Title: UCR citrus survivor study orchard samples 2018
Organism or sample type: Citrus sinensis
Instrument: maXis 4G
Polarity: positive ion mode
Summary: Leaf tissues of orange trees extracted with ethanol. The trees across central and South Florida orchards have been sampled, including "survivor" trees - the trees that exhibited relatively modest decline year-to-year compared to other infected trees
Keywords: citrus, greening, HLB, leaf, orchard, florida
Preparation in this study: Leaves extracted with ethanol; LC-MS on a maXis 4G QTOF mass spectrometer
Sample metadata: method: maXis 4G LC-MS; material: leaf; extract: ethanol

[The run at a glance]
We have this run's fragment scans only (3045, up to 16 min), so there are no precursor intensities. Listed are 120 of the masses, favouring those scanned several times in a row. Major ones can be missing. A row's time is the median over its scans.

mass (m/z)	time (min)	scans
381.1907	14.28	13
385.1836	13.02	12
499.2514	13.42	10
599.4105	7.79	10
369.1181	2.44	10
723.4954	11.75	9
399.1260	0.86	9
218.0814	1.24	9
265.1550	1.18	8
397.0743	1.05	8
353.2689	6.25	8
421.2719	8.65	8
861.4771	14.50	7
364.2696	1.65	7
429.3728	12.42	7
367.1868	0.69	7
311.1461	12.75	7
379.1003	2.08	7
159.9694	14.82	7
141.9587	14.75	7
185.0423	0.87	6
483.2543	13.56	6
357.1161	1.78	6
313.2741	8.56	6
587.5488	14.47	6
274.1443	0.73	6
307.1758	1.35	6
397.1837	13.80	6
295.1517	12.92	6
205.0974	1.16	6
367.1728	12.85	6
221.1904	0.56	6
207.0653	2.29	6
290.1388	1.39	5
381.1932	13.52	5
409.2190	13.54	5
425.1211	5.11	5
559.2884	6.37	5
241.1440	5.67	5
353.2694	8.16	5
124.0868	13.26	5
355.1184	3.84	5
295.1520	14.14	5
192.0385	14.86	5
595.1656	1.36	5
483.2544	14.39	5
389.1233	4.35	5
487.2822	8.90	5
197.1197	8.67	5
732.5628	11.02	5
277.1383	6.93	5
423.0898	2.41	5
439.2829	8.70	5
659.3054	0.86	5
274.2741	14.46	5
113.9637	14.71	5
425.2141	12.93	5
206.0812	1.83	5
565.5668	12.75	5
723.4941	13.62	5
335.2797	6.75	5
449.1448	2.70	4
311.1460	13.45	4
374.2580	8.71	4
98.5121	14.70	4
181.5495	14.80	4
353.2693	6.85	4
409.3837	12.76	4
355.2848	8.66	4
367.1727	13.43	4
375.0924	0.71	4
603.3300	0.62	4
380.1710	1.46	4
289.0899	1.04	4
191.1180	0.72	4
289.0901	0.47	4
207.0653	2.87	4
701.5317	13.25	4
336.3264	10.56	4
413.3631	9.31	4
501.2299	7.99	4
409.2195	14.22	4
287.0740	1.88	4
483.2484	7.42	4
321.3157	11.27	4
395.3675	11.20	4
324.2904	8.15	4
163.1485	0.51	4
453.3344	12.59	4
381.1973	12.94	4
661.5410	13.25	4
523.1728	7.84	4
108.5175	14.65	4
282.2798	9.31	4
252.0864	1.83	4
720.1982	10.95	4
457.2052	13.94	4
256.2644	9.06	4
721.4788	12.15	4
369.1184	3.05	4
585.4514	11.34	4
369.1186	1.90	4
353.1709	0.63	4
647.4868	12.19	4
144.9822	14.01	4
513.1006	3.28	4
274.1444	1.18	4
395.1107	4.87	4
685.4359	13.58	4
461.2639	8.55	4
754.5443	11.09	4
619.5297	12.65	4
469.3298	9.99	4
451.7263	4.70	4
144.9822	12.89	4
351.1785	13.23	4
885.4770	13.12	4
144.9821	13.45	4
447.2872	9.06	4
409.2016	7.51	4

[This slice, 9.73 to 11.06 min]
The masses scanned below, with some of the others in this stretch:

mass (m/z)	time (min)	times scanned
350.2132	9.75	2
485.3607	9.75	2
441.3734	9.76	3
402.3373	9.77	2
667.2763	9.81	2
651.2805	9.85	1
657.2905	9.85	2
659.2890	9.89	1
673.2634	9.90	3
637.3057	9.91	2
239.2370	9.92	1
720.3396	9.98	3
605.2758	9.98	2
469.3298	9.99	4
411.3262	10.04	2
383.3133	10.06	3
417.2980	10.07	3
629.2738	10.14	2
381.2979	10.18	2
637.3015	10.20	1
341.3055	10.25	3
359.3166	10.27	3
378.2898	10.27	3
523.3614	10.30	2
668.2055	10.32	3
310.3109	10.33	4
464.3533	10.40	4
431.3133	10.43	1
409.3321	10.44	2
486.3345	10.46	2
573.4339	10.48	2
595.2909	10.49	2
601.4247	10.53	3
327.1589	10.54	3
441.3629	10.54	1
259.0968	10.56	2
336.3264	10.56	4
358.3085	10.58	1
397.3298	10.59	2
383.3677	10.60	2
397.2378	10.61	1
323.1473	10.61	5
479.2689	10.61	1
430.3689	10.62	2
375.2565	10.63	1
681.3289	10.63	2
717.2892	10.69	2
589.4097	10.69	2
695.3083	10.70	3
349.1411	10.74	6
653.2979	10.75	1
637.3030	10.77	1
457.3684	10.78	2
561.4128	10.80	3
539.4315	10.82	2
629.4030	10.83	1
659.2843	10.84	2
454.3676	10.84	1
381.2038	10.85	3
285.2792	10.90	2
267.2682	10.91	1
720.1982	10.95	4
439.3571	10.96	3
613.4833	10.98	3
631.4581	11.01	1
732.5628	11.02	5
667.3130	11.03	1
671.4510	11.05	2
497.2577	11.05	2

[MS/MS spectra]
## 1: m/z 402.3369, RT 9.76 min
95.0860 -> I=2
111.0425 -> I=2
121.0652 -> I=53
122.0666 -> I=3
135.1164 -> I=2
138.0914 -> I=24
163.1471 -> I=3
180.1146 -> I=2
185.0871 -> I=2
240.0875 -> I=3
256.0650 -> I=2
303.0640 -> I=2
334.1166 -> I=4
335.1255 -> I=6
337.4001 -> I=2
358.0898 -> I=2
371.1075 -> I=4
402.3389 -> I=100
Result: Tentative formulas, best first: C26H44NO2+, score 0.53. Top candidate: [M+H]+ of C26H43NO2. If C26H44NO2+: fragment formulas: 163.1471 C12H19+, 138.0914 C8H12NO+, 121.0652 C8H9O+, 95.0860 C7H11+. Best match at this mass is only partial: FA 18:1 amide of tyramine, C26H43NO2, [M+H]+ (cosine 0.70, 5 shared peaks).

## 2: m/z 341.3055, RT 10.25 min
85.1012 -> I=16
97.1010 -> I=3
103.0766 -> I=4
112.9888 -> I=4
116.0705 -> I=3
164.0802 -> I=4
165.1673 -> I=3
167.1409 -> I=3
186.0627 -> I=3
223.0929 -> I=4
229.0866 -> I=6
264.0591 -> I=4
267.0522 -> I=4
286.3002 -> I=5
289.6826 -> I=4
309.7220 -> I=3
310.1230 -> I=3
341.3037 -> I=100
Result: Tentative composition C21H41O3+.

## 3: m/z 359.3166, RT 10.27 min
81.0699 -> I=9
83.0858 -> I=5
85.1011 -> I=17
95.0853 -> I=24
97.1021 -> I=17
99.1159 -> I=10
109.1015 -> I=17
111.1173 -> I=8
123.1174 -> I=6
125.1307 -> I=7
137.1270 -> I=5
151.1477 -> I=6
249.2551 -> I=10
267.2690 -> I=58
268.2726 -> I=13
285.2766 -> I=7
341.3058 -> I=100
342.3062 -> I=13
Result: Probably MG 18:0, C21H42O4, as [M+H]+.
Peak formulas, by exact mass:
m/z 81.0699 C6H9+
m/z 83.0858 C6H11+
m/z 85.1011 C6H13+
m/z 95.0853 C7H11+
m/z 99.1159 C7H15+
m/z 109.1015 C8H13+
m/z 111.1173 C8H15+
m/z 123.1174 C9H15+
m/z 151.1477 C11H19+
m/z 341.3058 C21H41O3+

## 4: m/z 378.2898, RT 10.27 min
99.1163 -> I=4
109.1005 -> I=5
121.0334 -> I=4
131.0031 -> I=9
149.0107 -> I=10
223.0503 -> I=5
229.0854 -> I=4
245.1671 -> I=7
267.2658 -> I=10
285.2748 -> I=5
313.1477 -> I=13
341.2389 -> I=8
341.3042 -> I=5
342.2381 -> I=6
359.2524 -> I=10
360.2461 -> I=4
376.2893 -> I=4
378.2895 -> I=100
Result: Small ions: 109.1005 C8H13+, 99.1163 C7H15+.

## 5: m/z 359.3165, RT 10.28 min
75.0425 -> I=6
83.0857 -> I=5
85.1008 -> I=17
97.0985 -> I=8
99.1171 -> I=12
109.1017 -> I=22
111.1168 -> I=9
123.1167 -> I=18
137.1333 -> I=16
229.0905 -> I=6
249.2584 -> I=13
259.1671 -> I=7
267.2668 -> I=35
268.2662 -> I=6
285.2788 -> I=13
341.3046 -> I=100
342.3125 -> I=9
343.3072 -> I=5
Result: Ion formula C21H43O4+; adduct and structure open.
Peak formulas, by exact mass:
m/z 83.0857 C6H11+
m/z 85.1008 C6H13+
m/z 99.1171 C7H15+
m/z 109.1017 C8H13+
m/z 111.1168 C8H15+
m/z 123.1167 C9H15+
m/z 249.2584 C18H33+
m/z 285.2788 C18H37O2+
m/z 341.3046 C21H41O3+

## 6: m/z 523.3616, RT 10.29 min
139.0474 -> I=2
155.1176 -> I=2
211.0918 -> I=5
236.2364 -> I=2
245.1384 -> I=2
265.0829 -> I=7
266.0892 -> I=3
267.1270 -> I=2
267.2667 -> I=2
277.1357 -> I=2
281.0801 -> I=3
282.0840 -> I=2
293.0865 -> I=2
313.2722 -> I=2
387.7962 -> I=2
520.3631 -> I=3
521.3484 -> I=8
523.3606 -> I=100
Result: Small ions: 155.1176 C8H15N2O+.

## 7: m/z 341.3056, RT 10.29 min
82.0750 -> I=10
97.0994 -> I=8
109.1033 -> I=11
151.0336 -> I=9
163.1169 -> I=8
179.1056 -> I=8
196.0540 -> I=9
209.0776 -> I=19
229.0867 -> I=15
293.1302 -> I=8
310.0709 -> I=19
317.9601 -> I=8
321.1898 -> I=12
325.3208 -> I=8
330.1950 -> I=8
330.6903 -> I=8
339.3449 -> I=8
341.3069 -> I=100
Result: Not annotated.

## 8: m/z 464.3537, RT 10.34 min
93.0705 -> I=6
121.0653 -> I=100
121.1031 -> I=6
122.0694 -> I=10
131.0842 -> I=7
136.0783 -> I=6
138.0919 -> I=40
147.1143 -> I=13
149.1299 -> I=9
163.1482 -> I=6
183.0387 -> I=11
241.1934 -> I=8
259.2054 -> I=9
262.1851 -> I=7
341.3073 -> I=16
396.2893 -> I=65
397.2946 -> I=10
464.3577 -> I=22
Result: Tentative composition C31H46NO2+. This scan alone may not settle the call.
Peak formulas, by exact mass:
m/z 93.0705 C7H9+
m/z 121.0653 C8H9O+
m/z 138.0919 C8H12NO+
m/z 163.1482 C12H19+
m/z 259.2054 C18H27O+
m/z 341.3073 C24H39N+•
m/z 396.2893 C26H38NO2+

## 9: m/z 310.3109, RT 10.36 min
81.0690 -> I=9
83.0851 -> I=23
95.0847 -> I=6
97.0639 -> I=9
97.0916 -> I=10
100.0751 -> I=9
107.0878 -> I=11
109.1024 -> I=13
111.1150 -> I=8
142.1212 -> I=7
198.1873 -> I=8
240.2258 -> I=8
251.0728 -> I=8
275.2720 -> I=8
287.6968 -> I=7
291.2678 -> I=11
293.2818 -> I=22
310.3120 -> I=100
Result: A weak lead: FA 20:1 amide, C20H39NO, [M+H]+.

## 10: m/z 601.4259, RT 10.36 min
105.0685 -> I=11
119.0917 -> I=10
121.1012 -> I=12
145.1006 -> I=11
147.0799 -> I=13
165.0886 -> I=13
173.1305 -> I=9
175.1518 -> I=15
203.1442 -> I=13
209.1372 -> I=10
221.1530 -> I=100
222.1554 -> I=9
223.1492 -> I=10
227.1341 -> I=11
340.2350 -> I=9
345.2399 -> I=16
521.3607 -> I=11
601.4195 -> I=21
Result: Ion formula C40H57O4+; adduct and structure open. This scan alone may not settle the call.
Peak formulas, by exact mass:
m/z 121.1012 C9H13+
m/z 145.1006 C11H13+
m/z 147.0799 C10H11O+
m/z 221.1530 C14H21O2+
m/z 521.3607 C34H49O4+
m/z 601.4195 C40H57O4+ precursor

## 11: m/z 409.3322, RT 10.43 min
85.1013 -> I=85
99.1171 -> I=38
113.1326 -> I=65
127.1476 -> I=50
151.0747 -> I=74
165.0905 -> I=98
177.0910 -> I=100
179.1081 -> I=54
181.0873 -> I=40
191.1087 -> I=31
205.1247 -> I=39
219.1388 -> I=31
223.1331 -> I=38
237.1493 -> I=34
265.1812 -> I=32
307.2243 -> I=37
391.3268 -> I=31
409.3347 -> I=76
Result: Tentative formulas, best first: C25H45O4+, score 0.66. Top candidate: [M+H]+ of C25H44O4. If C25H45O4+: assigned product ions: 237.1493 C14H21O3+, 223.1331 C13H19O3+, 177.0910 C11H13O2+, 165.0905 C10H13O2+, 151.0747 C9H11O2+, 127.1476 C9H19+, 113.1326 C8H17+, 99.1171 C7H15+, 85.1013 C6H13+.

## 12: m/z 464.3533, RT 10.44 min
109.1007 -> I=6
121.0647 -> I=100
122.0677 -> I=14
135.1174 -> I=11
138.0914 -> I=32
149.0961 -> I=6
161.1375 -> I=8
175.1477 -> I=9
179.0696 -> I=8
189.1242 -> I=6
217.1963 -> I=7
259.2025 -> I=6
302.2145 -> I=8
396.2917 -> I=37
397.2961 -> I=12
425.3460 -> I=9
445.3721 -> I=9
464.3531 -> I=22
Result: Tentative composition C31H46NO2+. This scan alone may not settle the call.
Peak formulas, by exact mass:
m/z 109.1007 C8H13+
m/z 121.0647 C8H9O+
m/z 135.1174 C10H15+
m/z 138.0914 C8H12NO+
m/z 149.0961 C10H13O+
m/z 175.1477 C13H19+
m/z 464.3531 C31H46NO2+ precursor

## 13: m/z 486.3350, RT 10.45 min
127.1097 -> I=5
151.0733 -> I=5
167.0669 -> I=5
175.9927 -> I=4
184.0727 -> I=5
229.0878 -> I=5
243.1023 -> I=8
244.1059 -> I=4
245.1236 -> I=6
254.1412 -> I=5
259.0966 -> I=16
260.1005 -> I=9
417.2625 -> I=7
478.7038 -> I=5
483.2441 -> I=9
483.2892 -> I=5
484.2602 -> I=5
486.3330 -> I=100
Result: No confident match or formula.

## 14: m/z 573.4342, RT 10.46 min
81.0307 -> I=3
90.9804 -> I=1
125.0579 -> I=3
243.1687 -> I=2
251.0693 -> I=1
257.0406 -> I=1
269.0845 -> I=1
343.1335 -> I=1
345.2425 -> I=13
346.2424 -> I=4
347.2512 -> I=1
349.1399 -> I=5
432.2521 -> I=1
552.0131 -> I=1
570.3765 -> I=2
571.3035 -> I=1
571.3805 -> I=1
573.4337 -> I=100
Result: Tentative composition C30H62NaO8+. This ion alone may not settle the call.

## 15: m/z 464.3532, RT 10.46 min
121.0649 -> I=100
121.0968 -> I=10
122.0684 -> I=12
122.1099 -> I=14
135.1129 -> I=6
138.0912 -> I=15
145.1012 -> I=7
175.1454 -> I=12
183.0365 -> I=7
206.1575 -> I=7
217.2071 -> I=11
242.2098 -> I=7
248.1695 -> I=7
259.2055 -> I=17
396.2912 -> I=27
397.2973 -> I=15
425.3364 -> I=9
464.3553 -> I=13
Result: Tentative composition C31H46NO2+. This scan alone may not settle the call.
Peak formulas, by exact mass:
m/z 121.0649 C8H9O+
m/z 138.0912 C8H12NO+
m/z 145.1012 C11H13+
m/z 259.2055 C18H27O+
m/z 397.2973 C26H39NO2+•
m/z 464.3553 C31H46NO2+ precursor

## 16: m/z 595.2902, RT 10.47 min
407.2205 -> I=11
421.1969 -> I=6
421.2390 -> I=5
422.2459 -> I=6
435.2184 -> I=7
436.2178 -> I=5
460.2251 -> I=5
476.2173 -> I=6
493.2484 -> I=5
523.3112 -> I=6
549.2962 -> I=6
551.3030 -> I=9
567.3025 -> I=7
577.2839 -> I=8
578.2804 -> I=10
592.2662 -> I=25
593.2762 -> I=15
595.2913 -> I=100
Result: Tentative composition C35H39N4O5+. This scan alone may not settle the call.

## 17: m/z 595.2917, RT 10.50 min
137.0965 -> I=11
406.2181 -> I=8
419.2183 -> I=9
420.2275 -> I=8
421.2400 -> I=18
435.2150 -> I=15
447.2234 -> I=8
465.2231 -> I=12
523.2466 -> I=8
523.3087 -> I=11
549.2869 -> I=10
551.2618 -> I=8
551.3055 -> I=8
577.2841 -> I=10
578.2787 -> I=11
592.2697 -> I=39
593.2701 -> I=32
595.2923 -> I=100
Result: Tentative composition C35H39N4O5+.

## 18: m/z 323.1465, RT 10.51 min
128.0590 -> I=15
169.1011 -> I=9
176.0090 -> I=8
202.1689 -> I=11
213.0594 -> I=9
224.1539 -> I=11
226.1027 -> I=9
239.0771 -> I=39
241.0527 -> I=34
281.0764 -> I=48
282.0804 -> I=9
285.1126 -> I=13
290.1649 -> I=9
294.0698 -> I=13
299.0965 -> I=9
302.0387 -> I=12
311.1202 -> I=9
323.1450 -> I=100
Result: Small ions: 169.1011 C13H13+.

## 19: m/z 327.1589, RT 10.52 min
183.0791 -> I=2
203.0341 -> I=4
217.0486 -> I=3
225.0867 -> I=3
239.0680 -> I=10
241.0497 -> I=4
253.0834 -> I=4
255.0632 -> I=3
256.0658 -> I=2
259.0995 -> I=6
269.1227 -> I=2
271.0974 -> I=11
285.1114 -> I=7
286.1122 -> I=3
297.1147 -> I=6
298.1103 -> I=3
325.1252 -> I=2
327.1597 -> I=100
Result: Ion C20H23O4+, likely [M+H]+ of C20H22O4; structure open.

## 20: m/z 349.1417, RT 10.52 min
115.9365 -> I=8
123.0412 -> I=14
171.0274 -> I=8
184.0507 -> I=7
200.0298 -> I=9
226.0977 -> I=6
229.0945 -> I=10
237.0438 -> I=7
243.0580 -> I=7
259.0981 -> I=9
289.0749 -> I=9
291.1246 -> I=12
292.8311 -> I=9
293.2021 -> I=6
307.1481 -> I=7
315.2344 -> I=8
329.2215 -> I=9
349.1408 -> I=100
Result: Tentative composition C20H22NaO4+. This scan alone may not settle the call.

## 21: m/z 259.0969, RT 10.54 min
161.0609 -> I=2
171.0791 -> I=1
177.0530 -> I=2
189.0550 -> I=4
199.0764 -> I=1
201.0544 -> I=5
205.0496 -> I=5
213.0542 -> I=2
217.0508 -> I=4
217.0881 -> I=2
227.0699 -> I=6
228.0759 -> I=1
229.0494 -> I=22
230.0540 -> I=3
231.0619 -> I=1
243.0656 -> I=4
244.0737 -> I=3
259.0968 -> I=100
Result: Ion C15H15O4+, likely [M+H]+ of C15H14O4; structure open.
Peak formulas, by exact mass:
m/z 189.0550 C11H9O3+
m/z 201.0544 C12H9O3+
m/z 205.0496 C11H9O4+
m/z 213.0542 C13H9O3+
m/z 227.0699 C14H11O3+
m/z 229.0494 C13H9O4+
m/z 243.0656 C14H11O4+
m/z 244.0737 C14H12O4+•
m/z 259.0968 C15H15O4+ precursor
Possible structures for C15H14O4 [M+H]+ (probability):
0.24 Xanthoxyletin, COc1c2c(cc3oc(=O)ccc13)OC(C)(C)C=C2
0.07 5-Methoxyseselin, COc1cc2c(c3oc(=O)ccc13)C=CC(C)(C)O2
0.69 none of these

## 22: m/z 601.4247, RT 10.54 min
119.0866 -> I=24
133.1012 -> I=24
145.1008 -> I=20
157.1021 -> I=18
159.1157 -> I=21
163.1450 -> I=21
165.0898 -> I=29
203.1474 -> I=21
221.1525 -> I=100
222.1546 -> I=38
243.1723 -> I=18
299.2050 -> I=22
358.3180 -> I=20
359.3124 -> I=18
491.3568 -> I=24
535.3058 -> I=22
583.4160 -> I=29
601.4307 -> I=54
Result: Small ions: 145.1008 C11H13+, 133.1012 C10H13+.

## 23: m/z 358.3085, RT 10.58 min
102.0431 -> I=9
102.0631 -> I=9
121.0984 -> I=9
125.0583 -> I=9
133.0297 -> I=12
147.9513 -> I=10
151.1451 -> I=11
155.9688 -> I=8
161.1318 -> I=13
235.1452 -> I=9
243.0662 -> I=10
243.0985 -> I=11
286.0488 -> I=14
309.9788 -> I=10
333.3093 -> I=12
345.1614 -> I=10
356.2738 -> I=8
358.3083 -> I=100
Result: Ion formula C22H41NNaO+; adduct and structure open. This ion alone may not settle the call.

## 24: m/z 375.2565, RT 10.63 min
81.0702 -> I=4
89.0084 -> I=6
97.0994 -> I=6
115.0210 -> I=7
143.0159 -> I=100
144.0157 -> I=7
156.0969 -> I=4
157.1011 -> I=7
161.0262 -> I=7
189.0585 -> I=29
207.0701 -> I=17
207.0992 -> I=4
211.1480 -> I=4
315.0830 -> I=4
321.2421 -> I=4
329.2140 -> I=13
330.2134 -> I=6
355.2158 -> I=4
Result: [M+H]+ of C20H38O4S; a weak lead is ethyl 3-(3-dodecoxy-3-oxopropyl)sulfanylpropanoate, CCCCCCCCCCCCOC(=O)CCSCCC(=O)OCC or something close to it.
Peak formulas, by exact mass:
m/z 81.0702 C6H9+
m/z 115.0210 C5H7OS+
m/z 143.0159 C6H7O2S+
m/z 157.1011 C12H13+
m/z 161.0262 C6H9O3S+
m/z 189.0585 C8H13O3S+
m/z 321.2421 C20H33O3+
m/z 329.2140 C18H33O3S+

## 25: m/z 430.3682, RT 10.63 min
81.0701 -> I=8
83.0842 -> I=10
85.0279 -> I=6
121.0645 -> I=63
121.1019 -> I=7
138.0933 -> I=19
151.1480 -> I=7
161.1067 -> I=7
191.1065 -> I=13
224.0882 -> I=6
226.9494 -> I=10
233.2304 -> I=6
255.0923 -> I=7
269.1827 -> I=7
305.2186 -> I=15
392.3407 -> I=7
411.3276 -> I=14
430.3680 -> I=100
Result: Ion formula C28H48NO2+; adduct and structure open.

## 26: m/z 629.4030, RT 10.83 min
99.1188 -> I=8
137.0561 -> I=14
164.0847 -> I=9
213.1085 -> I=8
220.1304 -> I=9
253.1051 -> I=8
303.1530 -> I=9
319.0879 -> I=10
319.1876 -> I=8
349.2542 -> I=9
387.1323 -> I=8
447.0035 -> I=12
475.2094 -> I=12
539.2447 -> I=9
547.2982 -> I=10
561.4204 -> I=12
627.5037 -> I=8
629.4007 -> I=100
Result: Tentative composition C35H58NaO8+. This scan alone may not settle the call.

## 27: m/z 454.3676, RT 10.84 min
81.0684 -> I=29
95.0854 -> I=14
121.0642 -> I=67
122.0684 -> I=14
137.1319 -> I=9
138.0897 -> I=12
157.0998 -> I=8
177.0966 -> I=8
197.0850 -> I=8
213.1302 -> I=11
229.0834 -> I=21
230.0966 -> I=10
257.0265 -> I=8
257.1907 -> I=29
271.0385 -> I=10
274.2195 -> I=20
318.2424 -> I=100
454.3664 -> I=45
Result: Small ions: 137.1319 C10H17+, 121.0642 C8H9O+, 95.0854 C7H11+. Tentative formulas, best first: C30H48NO2+, score 0.36.

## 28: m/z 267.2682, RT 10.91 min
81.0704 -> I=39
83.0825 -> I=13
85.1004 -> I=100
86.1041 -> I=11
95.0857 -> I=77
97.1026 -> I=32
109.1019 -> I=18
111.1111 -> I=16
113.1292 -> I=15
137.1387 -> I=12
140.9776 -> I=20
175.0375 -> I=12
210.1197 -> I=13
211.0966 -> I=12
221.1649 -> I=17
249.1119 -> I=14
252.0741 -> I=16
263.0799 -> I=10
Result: Ion C18H35O+, likely [M+H]+ of C18H34O; structure open.
Peak formulas, by exact mass:
m/z 81.0704 C6H9+
m/z 85.1004 C6H13+
m/z 95.0857 C7H11+
m/z 109.1019 C8H13+

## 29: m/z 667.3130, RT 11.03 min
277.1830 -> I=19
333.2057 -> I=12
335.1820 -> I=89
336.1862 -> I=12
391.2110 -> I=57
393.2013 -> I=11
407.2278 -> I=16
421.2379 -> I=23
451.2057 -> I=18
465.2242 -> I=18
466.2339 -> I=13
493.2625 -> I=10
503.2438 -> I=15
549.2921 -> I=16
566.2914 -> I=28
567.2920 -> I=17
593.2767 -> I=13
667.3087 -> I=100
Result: Tentative composition C38H43N4O7+.
Peak formulas, by exact mass:
m/z 277.1830 C20H23N+•
m/z 333.2057 C20H29O4+
m/z 335.1820 C14H27N2O7+
m/z 391.2110 C22H31O6+
m/z 393.2013 C20H29N2O6+
m/z 407.2278 C20H31N4O5+
m/z 465.2242 C26H31N3O5+•
m/z 466.2339 C26H32N3O5+
m/z 493.2625 C36H33N2+
m/z 566.2914 C36H40NO5+
m/z 667.3087 C38H43N4O7+ precursor

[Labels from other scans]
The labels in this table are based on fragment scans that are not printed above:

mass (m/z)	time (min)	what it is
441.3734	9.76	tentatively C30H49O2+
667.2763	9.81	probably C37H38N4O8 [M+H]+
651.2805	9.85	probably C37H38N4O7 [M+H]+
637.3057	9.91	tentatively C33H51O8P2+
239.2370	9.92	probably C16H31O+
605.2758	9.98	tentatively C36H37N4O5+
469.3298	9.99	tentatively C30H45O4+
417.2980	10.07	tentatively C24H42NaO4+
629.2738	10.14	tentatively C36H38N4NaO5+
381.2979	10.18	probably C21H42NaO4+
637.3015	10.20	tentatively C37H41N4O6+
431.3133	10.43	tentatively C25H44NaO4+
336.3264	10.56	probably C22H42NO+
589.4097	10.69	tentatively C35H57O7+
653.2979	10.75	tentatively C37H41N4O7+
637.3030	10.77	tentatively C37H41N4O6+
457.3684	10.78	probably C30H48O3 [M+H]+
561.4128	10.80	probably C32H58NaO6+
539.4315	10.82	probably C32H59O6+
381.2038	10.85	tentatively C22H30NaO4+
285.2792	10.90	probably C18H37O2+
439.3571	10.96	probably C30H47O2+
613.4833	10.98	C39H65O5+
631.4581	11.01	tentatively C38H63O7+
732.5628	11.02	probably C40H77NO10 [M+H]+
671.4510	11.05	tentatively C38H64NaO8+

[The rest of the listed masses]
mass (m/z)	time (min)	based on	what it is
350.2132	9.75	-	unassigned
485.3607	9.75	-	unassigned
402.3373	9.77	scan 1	unassigned
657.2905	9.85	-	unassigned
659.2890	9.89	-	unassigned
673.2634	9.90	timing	probably [M+Na]+ of the molecule that gives 651.2805 (C37H38N4O7)
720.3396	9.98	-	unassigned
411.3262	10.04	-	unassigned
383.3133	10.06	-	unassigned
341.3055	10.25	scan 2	tentatively C21H41O3+
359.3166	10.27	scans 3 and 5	likely MG 18:0, C21H42O4 [M+H]+
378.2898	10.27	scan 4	unassigned
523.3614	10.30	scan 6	unassigned
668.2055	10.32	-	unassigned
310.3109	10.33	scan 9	tentatively FA 20:1 amide, C20H39NO [M+H]+
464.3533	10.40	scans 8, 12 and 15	tentatively C31H46NO2+
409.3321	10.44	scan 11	unassigned
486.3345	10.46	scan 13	unassigned
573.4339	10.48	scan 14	tentatively C30H62NaO8+
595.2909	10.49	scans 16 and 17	tentatively C35H39N4O5+
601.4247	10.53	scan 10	probably C40H57O4+
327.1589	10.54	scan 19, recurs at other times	probably C20H22O4 [M+H]+ (perhaps background, or a peak's tail)
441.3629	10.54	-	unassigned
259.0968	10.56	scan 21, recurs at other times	probably C15H14O4 [M+H]+ (perhaps background, or a peak's tail)
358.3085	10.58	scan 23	probably C22H41NNaO+
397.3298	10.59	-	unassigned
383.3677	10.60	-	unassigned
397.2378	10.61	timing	probably [M+Na]+ of the molecule that gives 375.2565 (C20H38O4S), usually a lab contaminant
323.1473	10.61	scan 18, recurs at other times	unassigned (perhaps background, or a peak's tail)
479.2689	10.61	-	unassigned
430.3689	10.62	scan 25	probably C28H48NO2+
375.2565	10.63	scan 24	tentatively ethyl 3-(3-dodecoxy-3-oxopropyl)sulfanylpropanoate or an isomer, C20H38O4S [M+H]+, usually a lab contaminant
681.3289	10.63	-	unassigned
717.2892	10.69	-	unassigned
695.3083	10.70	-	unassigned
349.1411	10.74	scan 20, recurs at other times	tentatively C20H22NaO4+ (perhaps background, or a peak's tail)
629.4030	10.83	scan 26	tentatively C35H58NaO8+
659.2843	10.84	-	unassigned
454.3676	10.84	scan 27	unassigned
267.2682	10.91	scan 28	probably C18H34O [M+H]+
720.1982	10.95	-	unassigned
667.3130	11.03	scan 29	tentatively C38H43N4O7+
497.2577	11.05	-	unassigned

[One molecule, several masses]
- At 9.85 min, 2 masses probably come from one molecule, C37H38N4O7: 651.2805 [M+H]+ and 673.2634 [M+Na]+.
- At 10.63 min, 2 masses probably come from one molecule, tentatively ethyl 3-(3-dodecoxy-3-oxopropyl)sulfanylpropanoate or an isomer (C20H38O4S), usually a lab contaminant: 375.2565 [M+H]+ and 397.2378 [M+Na]+.